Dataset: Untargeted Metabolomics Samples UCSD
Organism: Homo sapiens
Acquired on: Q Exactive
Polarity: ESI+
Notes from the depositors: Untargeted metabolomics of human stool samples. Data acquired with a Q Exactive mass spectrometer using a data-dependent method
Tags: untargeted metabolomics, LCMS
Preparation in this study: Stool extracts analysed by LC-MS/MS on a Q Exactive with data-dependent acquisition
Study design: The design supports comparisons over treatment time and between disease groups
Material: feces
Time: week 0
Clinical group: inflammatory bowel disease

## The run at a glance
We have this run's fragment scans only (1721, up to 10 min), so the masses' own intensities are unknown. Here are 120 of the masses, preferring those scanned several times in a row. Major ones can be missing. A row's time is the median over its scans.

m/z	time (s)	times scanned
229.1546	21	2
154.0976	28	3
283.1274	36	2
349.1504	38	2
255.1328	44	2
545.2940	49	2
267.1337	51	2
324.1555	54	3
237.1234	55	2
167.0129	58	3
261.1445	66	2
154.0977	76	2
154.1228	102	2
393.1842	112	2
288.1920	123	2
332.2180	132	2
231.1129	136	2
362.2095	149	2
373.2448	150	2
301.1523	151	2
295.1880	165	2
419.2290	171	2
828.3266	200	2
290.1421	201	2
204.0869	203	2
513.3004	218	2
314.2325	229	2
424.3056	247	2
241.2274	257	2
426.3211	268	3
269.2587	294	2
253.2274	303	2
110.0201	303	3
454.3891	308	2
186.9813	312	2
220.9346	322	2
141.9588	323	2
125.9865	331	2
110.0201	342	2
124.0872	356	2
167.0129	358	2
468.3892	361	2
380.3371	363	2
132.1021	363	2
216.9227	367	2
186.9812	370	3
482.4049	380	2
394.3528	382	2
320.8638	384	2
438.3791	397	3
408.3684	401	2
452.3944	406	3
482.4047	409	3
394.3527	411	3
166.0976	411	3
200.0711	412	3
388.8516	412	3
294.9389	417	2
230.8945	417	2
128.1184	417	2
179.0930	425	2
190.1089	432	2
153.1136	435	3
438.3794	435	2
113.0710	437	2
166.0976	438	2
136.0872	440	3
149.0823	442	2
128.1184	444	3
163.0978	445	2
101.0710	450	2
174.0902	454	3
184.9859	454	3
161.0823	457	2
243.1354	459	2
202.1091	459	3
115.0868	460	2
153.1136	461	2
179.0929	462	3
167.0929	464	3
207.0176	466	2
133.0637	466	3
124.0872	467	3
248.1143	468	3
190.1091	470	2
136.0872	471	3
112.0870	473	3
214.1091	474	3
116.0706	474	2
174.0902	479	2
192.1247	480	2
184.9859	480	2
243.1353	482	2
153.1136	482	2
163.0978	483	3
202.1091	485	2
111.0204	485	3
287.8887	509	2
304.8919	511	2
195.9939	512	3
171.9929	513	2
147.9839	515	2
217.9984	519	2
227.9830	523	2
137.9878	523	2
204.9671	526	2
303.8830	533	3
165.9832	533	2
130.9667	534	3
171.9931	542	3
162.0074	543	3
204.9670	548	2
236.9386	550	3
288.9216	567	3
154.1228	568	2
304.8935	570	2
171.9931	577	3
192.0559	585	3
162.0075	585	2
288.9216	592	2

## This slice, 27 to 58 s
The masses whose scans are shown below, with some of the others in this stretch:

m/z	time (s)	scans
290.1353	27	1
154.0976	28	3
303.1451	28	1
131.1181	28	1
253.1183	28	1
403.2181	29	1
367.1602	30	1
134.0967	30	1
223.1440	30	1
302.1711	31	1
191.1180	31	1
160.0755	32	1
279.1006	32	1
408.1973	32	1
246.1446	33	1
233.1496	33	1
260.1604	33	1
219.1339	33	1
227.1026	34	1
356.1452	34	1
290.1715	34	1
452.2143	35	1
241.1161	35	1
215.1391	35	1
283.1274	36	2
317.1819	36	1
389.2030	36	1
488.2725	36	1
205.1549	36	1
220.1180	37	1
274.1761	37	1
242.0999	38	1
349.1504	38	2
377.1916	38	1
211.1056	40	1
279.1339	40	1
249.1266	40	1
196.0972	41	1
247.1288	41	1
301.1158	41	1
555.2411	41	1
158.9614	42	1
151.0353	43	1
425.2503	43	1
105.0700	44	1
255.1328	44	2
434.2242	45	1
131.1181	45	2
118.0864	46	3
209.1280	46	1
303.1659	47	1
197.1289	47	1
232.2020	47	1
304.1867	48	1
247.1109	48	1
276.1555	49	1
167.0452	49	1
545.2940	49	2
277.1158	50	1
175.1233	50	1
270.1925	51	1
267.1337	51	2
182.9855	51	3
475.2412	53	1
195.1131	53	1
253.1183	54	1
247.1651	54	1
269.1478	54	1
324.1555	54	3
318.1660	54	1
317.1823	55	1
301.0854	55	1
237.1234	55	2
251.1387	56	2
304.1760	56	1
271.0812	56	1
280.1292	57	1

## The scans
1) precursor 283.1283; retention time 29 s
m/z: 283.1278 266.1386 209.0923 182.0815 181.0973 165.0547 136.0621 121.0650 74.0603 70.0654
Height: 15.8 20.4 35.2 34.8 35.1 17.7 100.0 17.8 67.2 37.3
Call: The ion is C13H19N2O5+. (p = 1.00). Class: Carboxylic acids and derivatives.
Assigned peaks:
70.0654: C4H8N+
74.0603: C3H8NO+
121.0650: C8H9O+
165.0547: C9H9O3+
181.0973: C9H13N2O2+
182.0815: C9H12NO3+
209.0923: C10H13N2O3+ (C3H6O2 lost)
283.1278: C13H19N2O5+ (precursor)

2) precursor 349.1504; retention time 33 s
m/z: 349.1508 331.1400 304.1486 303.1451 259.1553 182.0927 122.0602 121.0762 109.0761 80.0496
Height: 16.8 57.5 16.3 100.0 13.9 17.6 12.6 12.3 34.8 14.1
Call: Best ion formula, uncertain: C16H21N4O5+. (p = 0.54).
Assigned peaks:
80.0496: C5H6N+
109.0761: C6H9N2+
121.0762: C7H9N2+
122.0602: C7H8NO+
182.0927: C8H12N3O2+
259.1553: C14H19N4O+ (C2H2O4 lost)
303.1451: C15H19N4O3+ (CH2O2 lost)
331.1400: C16H19N4O4+ (H2O lost)
349.1508: C16H21N4O5+ (precursor)

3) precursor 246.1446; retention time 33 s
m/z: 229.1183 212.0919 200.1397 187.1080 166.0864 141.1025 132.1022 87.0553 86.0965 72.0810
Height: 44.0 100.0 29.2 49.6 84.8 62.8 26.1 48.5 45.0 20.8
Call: C10H20N3O4+; most likely C10H19N3O4 as [M+H]+. No structure assigned. (p = 0.98).
Assigned peaks:
72.0810: C4H10N+
86.0965: C5H12N+
87.0553: C3H7N2O+
132.1022: C6H14NO2+
141.1025: C7H13N2O+
166.0864: C9H12NO2+
187.1080: C8H15N2O3+ (C2H5NO lost)
200.1397: C9H18N3O2+ (CH2O2 lost)
229.1183: C10H17N2O4+ (NH3 lost)
Candidates for C10H19N3O4 [M+H]+, with the chance of each:
Asparaginyl-Isoleucine, CCC(C)C(NC(=O)C(N)CC(N)=O)C(=O)O (0.11)
Asn-Leu, CC(C)CC(NC(=O)C(N)CC(N)=O)C(=O)O (0.05)
other (0.84)

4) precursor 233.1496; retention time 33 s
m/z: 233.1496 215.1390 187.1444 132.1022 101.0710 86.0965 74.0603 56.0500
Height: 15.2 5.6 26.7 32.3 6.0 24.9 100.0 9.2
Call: C10H21N2O4+; most likely C10H20N2O4 as [M+H]+. No structure assigned. (p = 0.99). Class: Carboxylic acids and derivatives.
Assigned peaks:
56.0500: C3H6N+
74.0603: C3H8NO+
86.0965: C5H12N+
101.0710: C4H9N2O+
132.1022: C6H14NO2+
187.1444: C9H19N2O2+ (CH2O2 lost)
215.1390: C10H19N2O3+ (H2O lost)
233.1496: C10H21N2O4+ (precursor)

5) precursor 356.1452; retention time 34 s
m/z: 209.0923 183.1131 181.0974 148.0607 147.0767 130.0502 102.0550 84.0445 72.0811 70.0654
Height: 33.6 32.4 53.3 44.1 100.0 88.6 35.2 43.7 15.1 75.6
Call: C15H22N3O7+; most likely C15H21N3O7 as [M+H]+. No structure assigned. (p = 0.86).
Assigned peaks:
70.0654: C4H8N+
72.0811: C4H10N+
84.0445: C4H6NO+
102.0550: C4H8NO2+
130.0502: C5H8NO3+
147.0767: C5H11N2O3+
148.0607: C5H10NO4+
181.0974: C9H13N2O2+
183.1131: C9H15N2O2+
209.0923: C10H13N2O3+
Candidates, with the chance of each:
O=C(O)CCC(NC(=O)C1CCCN1C(=O)C1CCC(=O)N1)C(=O)O as [M+H]+ (in silico) (0.18)
Glu-Pro-Glu, NC(CCC(=O)O)C(=O)N1CCCC1C(=O)NC(CCC(=O)O)C(=O)O as [M+H-H2O]+ (0.04)
other (0.78)

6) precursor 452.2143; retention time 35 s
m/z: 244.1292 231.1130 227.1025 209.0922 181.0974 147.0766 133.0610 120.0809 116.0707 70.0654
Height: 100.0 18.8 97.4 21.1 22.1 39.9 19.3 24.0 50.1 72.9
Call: C20H30N5O7+; most likely C20H29N5O7 as [M+H]+. No structure assigned. (p = 0.88).
Assigned peaks:
70.0654: C4H8N+
116.0707: C5H10NO2+
120.0809: C8H10N+
133.0610: C4H9N2O3+
147.0766: C5H11N2O3+
181.0974: C9H13N2O2+
209.0922: C10H13N2O3+
227.1025: C10H15N2O4+
231.1130: C13H15N2O2+
244.1292: C10H18N3O4+
Candidates for C20H29N5O7 [M+H]+, with the chance of each:
NC(=O)CCC(NC(=O)C1CCCN1C(=O)C1CCCN1C(=O)C1CCC(=O)N1)C(=O)O (in silico) (0.17)
other (0.83)

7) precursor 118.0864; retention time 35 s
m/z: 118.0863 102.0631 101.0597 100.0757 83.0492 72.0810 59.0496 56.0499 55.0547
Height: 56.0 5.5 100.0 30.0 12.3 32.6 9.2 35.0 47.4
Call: C5H11NO2, [M+H]+: 5-aminopentanoate or an isomer (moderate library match). C(CCN)CC(=O)O The spectrum does not separate it from 3-Amino-2,2-dimethylpropanoic acid (CC(C)(CN)C(=O)O).
Assigned peaks:
55.0547: C4H7+ (CH5NO2 lost)
56.0499: C3H6N+ (C2H6O2 lost)
59.0496: C3H7O+ (C2H5NO lost)
72.0810: C4H10N+ (CH2O2 lost)
83.0492: C5H7O+ (H2O + NH3 lost)
100.0757: C5H10NO+ (H2O lost)
101.0597: C5H9O2+ (NH3 lost)
118.0863: C5H12NO2+ (precursor)

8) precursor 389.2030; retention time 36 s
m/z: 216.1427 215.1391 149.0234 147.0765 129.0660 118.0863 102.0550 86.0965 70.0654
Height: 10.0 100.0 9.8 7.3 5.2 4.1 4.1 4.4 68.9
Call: C16H29N4O7+; most likely C16H28N4O7 as [M+H]+. No structure assigned. (p = 0.88).
Assigned peaks:
70.0654: C4H8N+
86.0965: C5H12N+
102.0550: C4H8NO2+
118.0863: C5H12NO2+
129.0660: C5H9N2O2+
147.0765: C5H11N2O3+
149.0234: C8H5O3+
215.1391: C10H19N2O3+
Candidates for C16H28N4O7 [M+H]+, with the chance of each:
CC(C)C(NC(=O)C1CCCN1C(=O)C(CO)NC(=O)C(N)CO)C(=O)O (in silico) (0.17)
CC(C)C(NC(=O)C1CCCN1)C(=O)NC(CO)C(=O)NC(CO)C(=O)O (in silico) (0.03)
other (0.80)

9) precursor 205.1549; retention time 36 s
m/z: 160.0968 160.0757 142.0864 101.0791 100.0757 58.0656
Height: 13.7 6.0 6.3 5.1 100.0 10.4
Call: The ion is C9H21N2O3+. (p = 0.98).
Assigned peaks:
58.0656: C3H8N+
100.0757: C5H10NO+
142.0864: C7H12NO2+
160.0968: C7H14NO3+ (C2H7N lost)

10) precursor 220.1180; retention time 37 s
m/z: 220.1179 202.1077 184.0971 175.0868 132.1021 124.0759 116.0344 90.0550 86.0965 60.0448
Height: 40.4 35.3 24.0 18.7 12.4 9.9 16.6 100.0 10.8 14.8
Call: C9H17NO5, seen as [M+H]+. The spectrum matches pantothenic acid, CC(C)(CO)C(O)C(=O)NCCC(=O)O (MSI level 2).
Assigned peaks:
86.0965: C5H12N+
90.0550: C3H8NO2+
116.0344: C4H6NO3+
124.0759: C7H10NO+
184.0971: C9H14NO3+ (2 H2O lost)
202.1077: C9H16NO4+ (H2O lost)
220.1179: C9H18NO5+ (precursor)

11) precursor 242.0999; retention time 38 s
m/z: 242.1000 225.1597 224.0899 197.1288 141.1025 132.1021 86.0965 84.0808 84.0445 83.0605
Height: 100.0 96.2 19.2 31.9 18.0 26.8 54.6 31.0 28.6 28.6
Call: Elutes with scan 10, and together they fit one molecule, C9H17NO5, as [M+H]+ there and [M+Na]+ here. That would make the ion C9H17NNaO5+.

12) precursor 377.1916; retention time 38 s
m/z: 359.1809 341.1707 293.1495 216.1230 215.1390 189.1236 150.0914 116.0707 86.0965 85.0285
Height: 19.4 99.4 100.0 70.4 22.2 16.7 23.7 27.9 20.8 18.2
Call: C16H29N2O8+; most likely C16H28N2O8 as [M+H]+. No structure assigned. (p = 0.88). Class: Carboxylic acids and derivatives.
Assigned peaks:
85.0285: C4H5O2+
86.0965: C5H12N+
116.0707: C5H10NO2+
150.0914: C9H12NO+
189.1236: C8H17N2O3+
215.1390: C10H19N2O3+
216.1230: C10H18NO4+
293.1495: C15H21N2O4+
341.1707: C16H25N2O6+ (2 H2O lost)
359.1809: C16H27N2O7+ (H2O lost)
Candidates for C16H28N2O8 [M+H]+, with the chance of each:
CC(C)C(NCC(=O)C(O)C(O)C(O)CO)C(=O)N1CCCC1C(=O)O (in silico) (0.09)
CC(C)C(NCC1(O)OC(CO)C(O)C1O)C(=O)N1CCCC1C(=O)O (in silico) (0.05)
other (0.86)

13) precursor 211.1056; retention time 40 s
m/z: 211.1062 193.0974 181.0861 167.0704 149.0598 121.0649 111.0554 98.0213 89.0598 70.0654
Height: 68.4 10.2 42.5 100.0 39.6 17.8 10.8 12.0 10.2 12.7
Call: The ion is C8H16N2NaO3+. A better scan would help confirm this.

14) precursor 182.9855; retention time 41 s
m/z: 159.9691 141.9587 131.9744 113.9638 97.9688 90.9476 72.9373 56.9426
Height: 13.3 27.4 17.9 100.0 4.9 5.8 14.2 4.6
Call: Likely inorganic or metal-containing ion. (p = 0.80)

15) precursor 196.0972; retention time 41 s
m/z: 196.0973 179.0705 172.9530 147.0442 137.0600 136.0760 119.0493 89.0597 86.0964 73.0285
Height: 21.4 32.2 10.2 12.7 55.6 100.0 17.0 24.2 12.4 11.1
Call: [M+H]+ of C10H13NO3, probably Tyrosine methyl ester, COC(=O)C(N)Cc1ccc(O)cc1. (p = 0.74). Class: Carboxylic acids and derivatives.
Assigned peaks:
73.0285: C3H5O2+
89.0597: C4H9O2+
119.0493: C8H7O+ (C2H7NO2 lost)
136.0760: C8H10NO+ tyrosine immonium
137.0600: C8H9O2+ (C2H5NO lost)
147.0442: C9H7O2+
179.0705: C10H11O3+ (NH3 lost)
196.0973: C10H14NO3+ (precursor)
Candidates for C10H13NO3 [M+H]+, with the chance of each:
Tyrosine methyl ester, COC(=O)C(N)Cc1ccc(O)cc1 (0.74)
other (0.26)

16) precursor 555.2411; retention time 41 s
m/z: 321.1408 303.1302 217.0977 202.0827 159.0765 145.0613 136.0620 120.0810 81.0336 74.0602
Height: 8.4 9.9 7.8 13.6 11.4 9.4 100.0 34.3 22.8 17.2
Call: Best ion formula, uncertain: C26H36N4NaO8+. Another ion of the same compound would help confirm this.

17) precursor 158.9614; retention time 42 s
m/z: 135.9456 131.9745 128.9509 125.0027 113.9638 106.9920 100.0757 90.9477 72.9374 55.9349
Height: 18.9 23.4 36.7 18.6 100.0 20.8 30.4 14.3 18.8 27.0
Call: Likely salt cluster ion. (p = 0.80)

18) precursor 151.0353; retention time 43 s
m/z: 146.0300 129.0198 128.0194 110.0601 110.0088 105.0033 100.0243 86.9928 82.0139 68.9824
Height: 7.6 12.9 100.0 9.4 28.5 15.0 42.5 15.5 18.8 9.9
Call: Likely magnesium adduct ion: MgC5H7N2O2+. (p = 0.79)

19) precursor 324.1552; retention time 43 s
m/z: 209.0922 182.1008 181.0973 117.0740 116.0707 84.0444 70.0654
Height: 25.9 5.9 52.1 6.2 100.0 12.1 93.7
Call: C15H22N3O5+; most likely C15H21N3O5 as [M+H]+. No structure assigned. (p = 0.97).
Assigned peaks:
70.0654: C4H8N+
84.0444: C4H6NO+
116.0707: C5H10NO2+
181.0973: C9H13N2O2+
209.0922: C10H13N2O3+
Candidates, with the chance of each:
O=C1CCC(C(=O)N2CCCC2C(=O)N2CCCC2C(=O)O)N1 as [M+H]+ (in silico) (0.23)
Glu-Pro-Pro, NC(CCC(=O)O)C(=O)N1CCCC1C(=O)N1CCCC1C(=O)O as [M+H-H2O]+ (0.05)
other (0.72)

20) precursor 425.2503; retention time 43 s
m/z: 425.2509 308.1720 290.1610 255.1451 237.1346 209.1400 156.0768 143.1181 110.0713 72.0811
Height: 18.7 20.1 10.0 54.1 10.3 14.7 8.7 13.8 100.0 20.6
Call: C19H33N6O5+; most likely C19H32N6O5 as [M+H]+. No structure assigned. (p = 1.00). Class: Polypeptides.
Assigned peaks:
72.0811: C4H10N+
110.0713: C5H8N3+
143.1181: C7H15N2O+
156.0768: C6H10N3O2+
209.1400: C10H17N4O+
237.1346: C11H17N4O2+
255.1451: C11H19N4O3+
290.1610: C14H20N5O2+
308.1720: C14H22N5O3+
425.2509: C19H33N6O5+ (precursor)

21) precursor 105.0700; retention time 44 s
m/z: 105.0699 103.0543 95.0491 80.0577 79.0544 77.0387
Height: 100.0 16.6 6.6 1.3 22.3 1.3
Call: The ion is C8H9+.

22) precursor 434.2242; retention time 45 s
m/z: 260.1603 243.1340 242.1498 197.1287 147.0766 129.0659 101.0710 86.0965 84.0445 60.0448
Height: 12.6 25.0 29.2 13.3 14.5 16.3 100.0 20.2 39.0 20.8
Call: C17H32N5O8+; most likely C17H31N5O8 as [M+H]+. No structure assigned. (p = 0.99). Class: Polypeptides.
Assigned peaks:
60.0448: C2H6NO+
84.0445: C4H6NO+
86.0965: C5H12N+
101.0710: C4H9N2O+
129.0659: C5H9N2O2+
147.0766: C5H11N2O3+
197.1287: C10H17N2O2+
242.1498: C11H20N3O3+
243.1340: C11H19N2O4+
260.1603: C11H22N3O4+

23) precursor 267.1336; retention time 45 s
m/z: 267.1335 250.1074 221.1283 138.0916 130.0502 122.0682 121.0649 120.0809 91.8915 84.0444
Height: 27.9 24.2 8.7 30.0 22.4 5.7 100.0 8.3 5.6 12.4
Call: [M+H]+ of C13H18N2O4; best candidate, uncertain: gamma-glutamyltyramine, NC(CCC(=O)NCCc1ccc(O)cc1)C(=O)O. (p = 0.70).
Assigned peaks:
84.0444: C4H6NO+
120.0809: C8H10N+
121.0649: C8H9O+
130.0502: C5H8NO3+
138.0916: C8H12NO+
221.1283: C12H17N2O2+ (CH2O2 lost)
250.1074: C13H16NO4+ (NH3 lost)
267.1335: C13H19N2O4+ (precursor)
Candidates for C13H18N2O4 [M+H]+, with the chance of each:
gamma-glutamyltyramine, NC(CCC(=O)NCCc1ccc(O)cc1)C(=O)O (0.70)
NC(=O)CCC(NCCc1ccc(O)cc1)C(=O)O (0.03)
other (0.27)

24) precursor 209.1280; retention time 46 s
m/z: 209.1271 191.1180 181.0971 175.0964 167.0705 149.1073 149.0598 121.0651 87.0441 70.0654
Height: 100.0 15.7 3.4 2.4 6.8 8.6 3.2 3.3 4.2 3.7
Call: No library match. No confident formula. Precursor loses H2O to 191.1180, C2H4 to 181.0971, C2H4O2 to 149.1073. Fragments with one fitting formula: 149.1073 C9H13N2+, 121.0651 C8H9O+, 87.0441 C4H7O2+, 70.0654 C4H8N+.

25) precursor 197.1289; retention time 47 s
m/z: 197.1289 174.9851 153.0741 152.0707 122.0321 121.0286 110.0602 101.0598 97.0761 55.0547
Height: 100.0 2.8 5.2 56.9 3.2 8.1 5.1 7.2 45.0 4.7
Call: The ion is C10H17N2O2+. (p = 0.94).
Assigned peaks:
55.0547: C4H7+
97.0761: C5H9N2+
101.0598: C5H9O2+ (C5H8N2 lost)
110.0602: C6H8NO+ (C4H9NO lost)
152.0707: C8H10NO2+ (C2H7N lost)
197.1289: C10H17N2O2+ (precursor)

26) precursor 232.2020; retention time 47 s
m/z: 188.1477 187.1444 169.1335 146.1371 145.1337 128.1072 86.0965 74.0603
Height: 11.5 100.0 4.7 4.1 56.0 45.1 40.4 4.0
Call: C11H26N3O2+; most likely C11H22N2O2 as [M+NH4]+. No structure assigned. (p = 0.90). Class: Carboxylic acids and derivatives.
Assigned peaks:
74.0603: C3H8NO+
86.0965: C5H12N+
128.1072: C7H14NO+
145.1337: C7H17N2O+ (C4H9NO lost)
169.1335: C9H17N2O+
187.1444: C9H19N2O2+ (C2H7N lost)

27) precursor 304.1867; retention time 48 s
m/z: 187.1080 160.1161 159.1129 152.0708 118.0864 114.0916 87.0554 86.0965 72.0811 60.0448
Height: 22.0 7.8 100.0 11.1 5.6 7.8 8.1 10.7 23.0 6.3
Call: [M+H]+ of C13H25N3O5; a weak lead is Ser-Val-Val, CC(C)C(NC(=O)C(NC(=O)C(N)CO)C(C)C)C(=O)O or something close to it. (p = 0.65).
Assigned peaks:
60.0448: C2H6NO+
72.0811: C4H10N+
86.0965: C5H12N+
87.0554: C3H7N2O+
114.0916: C6H12NO+
118.0864: C5H12NO2+
152.0708: C8H10NO2+
159.1129: C7H15N2O2+
187.1080: C8H15N2O3+

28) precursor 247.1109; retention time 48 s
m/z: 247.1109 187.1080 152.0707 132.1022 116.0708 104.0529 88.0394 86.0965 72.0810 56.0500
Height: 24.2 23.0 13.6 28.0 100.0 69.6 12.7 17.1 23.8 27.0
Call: [M+H]+ of C10H18N2O3S; probably Methionylproline, CSCCC(N)C(=O)N1CCCC1C(=O)O or a near isomer. (p = 0.73). Class: Carboxylic acids and derivatives.
Assigned peaks:
56.0500: C3H6N+
72.0810: C4H10N+
86.0965: C5H12N+
88.0394: C3H6NO2+
104.0529: C4H10NS+
116.0708: C5H10NO2+
132.1022: C6H14NO2+
152.0707: C8H10NO2+
187.1080: C8H15N2O3+ (C2H4S lost)
247.1109: C10H19N2O3S+ (precursor)

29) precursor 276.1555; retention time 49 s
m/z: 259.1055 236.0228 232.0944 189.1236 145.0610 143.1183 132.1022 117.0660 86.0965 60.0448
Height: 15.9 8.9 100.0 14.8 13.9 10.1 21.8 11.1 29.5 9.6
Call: The ion is C11H22N3O5+. A better scan would help confirm this.

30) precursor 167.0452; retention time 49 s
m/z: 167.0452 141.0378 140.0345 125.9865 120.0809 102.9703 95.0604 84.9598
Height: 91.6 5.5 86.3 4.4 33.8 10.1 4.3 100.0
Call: C7H7N2O3+; most likely C7H6N2O3 as [M+H]+. No structure assigned.

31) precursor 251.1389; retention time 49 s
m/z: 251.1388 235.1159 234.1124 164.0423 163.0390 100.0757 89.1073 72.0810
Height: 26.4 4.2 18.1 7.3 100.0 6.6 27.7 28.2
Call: Level 3: C13H18N2O3 | [M+H]+ | Caffeoyl putrescin or isomer | NCCCCNC(=O)C=Cc1ccc(O)c(O)c1.
Assigned peaks:
72.0810: C4H10N+
89.1073: C4H13N2+
163.0390: C9H7O3+ (C4H12N2 lost)
234.1124: C13H16NO3+ (NH3 lost)
251.1388: C13H19N2O3+ (precursor)

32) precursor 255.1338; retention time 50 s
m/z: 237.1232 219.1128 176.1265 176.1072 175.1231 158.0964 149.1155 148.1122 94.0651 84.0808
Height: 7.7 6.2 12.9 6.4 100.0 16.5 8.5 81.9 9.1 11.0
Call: [M+H]+ of C12H18N2O4; best candidate, uncertain: pyrraline, NC(CCCCn1c(C=O)ccc1CO)C(=O)O. (p = 0.70). Class: Carboxylic acids and derivatives.
Assigned peaks:
84.0808: C5H10N+
94.0651: C6H8N+
148.1122: C10H14N+
158.0964: C11H12N+
175.1231: C11H15N2+ (CH4O4 lost)
176.1072: C11H14NO+ (CH5NO3 lost)
219.1128: C12H15N2O2+ (2 H2O lost)
237.1232: C12H17N2O3+ (H2O lost)
Candidates for C12H18N2O4 [M+H]+, with the chance of each:
pyrraline, NC(CCCCn1c(C=O)ccc1CO)C(=O)O (0.70)
NC(CCCCc1cc(CO)[nH]c1C=O)C(=O)O (0.04)
other (0.26)

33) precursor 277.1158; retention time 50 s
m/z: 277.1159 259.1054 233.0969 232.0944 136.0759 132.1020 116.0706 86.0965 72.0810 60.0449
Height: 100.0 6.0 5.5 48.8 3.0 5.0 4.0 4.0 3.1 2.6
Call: C12H18N2NaO4+; most likely C12H18N2O4 as [M+Na]+. No structure assigned. (p = 0.86). Class: Carboxylic acids and derivatives.
Assigned peaks:
60.0449: C2H6NO+
72.0810: C4H10N+
86.0965: C5H12N+
116.0706: C5H10NO2+
132.1020: C6H14NO2+
136.0759: C8H10NO+
232.0944: C11H15NNaO3+ (CH3NO lost)
259.1054: C12H16N2NaO3+ (H2O lost)
277.1159: C12H18N2NaO4+ (precursor)

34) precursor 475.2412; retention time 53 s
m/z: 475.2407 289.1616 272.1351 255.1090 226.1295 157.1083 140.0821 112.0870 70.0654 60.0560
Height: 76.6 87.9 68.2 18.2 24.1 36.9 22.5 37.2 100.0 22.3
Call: C21H31N8O5+; most likely C21H30N8O5 as [M+H]+. No structure assigned. (p = 0.76).
Assigned peaks:
70.0654: C4H8N+
112.0870: C5H10N3+
140.0821: C6H10N3O+
157.1083: C6H13N4O+
226.1295: C9H16N5O2+
255.1090: C10H15N4O4+
272.1351: C10H18N5O4+
289.1616: C10H21N6O4+
475.2407: C21H31N8O5+ (precursor)
Candidates for C21H30N8O5 [M+H]+, with the chance of each:
NC(=O)CC(NC(=O)C(N)CCCN=C(N)N)C(=O)NC(Cc1c[nH]c2ccccc12)C(=O)O (0.22)
tryptophylasparagylarginine, NC(=O)CC(NC(=O)C(N)Cc1c[nH]c2ccccc12)C(=O)NC(CCCN=C(N)N)C(=O)O (0.09)
NC(=O)CC(N)C(=O)NC(Cc1c[nH]c2ccccc12)C(=O)NC(CCCN=C(N)N)C(=O)O (0.06)
NC(=O)CC(NC(=O)C(Cc1c[nH]c2ccccc12)NC(=O)C(N)CCCN=C(N)N)C(=O)O (0.05)
other (0.58)

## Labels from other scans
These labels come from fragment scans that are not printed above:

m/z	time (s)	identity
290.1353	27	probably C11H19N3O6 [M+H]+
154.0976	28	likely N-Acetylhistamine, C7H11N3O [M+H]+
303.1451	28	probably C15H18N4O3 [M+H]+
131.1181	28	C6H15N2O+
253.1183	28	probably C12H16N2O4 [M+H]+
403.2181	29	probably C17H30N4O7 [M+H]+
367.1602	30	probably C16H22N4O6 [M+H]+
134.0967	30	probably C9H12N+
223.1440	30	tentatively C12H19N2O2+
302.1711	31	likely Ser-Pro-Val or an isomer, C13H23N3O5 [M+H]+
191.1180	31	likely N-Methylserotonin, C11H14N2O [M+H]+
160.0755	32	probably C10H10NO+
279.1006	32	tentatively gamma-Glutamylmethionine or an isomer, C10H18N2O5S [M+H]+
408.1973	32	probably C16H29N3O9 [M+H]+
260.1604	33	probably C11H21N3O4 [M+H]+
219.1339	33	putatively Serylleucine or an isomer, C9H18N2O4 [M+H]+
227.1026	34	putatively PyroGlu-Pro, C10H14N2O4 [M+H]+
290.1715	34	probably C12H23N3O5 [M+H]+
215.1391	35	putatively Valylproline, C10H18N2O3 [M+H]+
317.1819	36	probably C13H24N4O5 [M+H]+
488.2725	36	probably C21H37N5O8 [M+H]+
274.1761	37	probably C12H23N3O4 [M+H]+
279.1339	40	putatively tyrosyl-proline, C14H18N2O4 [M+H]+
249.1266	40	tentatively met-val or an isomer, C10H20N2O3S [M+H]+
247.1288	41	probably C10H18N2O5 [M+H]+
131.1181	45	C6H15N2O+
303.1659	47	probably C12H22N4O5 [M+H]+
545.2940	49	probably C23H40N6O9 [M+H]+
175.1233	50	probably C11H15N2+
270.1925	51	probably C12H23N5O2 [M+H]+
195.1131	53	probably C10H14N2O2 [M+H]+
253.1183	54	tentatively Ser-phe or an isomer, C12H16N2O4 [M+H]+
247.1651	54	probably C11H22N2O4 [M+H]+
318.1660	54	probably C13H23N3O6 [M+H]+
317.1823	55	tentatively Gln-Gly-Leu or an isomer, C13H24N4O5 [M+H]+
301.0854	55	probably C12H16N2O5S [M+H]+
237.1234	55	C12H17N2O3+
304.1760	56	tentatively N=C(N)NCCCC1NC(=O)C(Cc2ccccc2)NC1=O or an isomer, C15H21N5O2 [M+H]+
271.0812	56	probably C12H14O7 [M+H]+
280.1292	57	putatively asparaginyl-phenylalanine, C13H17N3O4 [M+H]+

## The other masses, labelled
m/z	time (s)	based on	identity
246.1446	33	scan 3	probably C10H19N3O4 [M+H]+
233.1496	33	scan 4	probably C10H20N2O4 [M+H]+
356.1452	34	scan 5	probably C15H21N3O7 [M+H]+
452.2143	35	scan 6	probably C20H29N5O7 [M+H]+
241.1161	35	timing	probably [M+Na]+ of the molecule that gives 219.1339 (putatively Serylleucine or an isomer)
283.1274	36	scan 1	C13H19N2O5+
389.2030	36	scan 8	probably C16H28N4O7 [M+H]+
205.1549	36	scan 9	C9H21N2O3+
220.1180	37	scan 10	putatively pantothenic acid, C9H17NO5 [M+H]+
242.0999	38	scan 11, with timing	probably [M+Na]+ of the molecule that gives 220.1180 (putatively pantothenic acid)
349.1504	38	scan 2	tentatively C16H21N4O5+
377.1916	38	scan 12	probably C16H28N2O8 [M+H]+
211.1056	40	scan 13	probably C8H16N2NaO3+
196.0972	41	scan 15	likely Tyrosine methyl ester, C10H13NO3 [M+H]+
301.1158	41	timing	probably [M+Na]+ of the molecule that gives 279.1339 (putatively tyrosyl-proline)
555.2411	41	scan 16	tentatively C26H36N4NaO8+
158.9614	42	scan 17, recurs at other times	probably a salt cluster ion (perhaps background, or a peak's tail)
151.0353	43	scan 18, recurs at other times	probably a magnesium adduct ion (perhaps background, or a peak's tail)
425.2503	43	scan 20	probably C19H32N6O5 [M+H]+
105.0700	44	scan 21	probably C8H9+
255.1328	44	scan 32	tentatively pyrraline, C12H18N2O4 [M+H]+
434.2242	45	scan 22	probably C17H31N5O8 [M+H]+
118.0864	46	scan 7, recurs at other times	tentatively 5-aminopentanoate or an isomer, C5H11NO2 [M+H]+ (perhaps background, or a peak's tail)
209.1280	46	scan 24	unassigned
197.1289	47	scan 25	C10H17N2O2+
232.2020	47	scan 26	probably C11H22N2O2 [M+NH4]+
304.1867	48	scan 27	tentatively Ser-Val-Val or an isomer, C13H25N3O5 [M+H]+
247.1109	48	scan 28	likely Methionylproline or an isomer, C10H18N2O3S [M+H]+
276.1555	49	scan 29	probably C11H22N3O5+
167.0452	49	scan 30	probably C7H6N2O3 [M+H]+
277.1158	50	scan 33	probably C12H18N2O4 [M+Na]+
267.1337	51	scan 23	tentatively gamma-glutamyltyramine, C13H18N2O4 [M+H]+
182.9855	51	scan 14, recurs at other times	probably an inorganic or metal-containing ion (perhaps background, or a peak's tail)
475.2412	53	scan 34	probably C21H30N8O5 [M+H]+
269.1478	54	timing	probably [M+Na]+ of the molecule that gives 247.1651 (C11H22N2O4)
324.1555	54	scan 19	probably C15H21N3O5 [M+H]+
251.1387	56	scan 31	tentatively Caffeoyl putrescin or an isomer, C13H18N2O3 [M+H]+

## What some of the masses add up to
- At 33 s, 2 masses probably come from one molecule, putatively Serylleucine or an isomer (C9H18N2O4): 219.1339 [M+H]+ and 241.1161 [M+Na]+.
- At 37 s, 2 masses probably come from one molecule, putatively pantothenic acid (C9H17NO5): 220.1180 [M+H]+ and 242.0999 [M+Na]+.
- At 40 s, 2 masses probably come from one molecule, putatively tyrosyl-proline (C14H18N2O4): 279.1339 [M+H]+ and 301.1158 [M+Na]+.
- At 54 s, 2 masses probably come from one molecule, C11H22N2O4: 247.1651 [M+H]+ and 269.1478 [M+Na]+.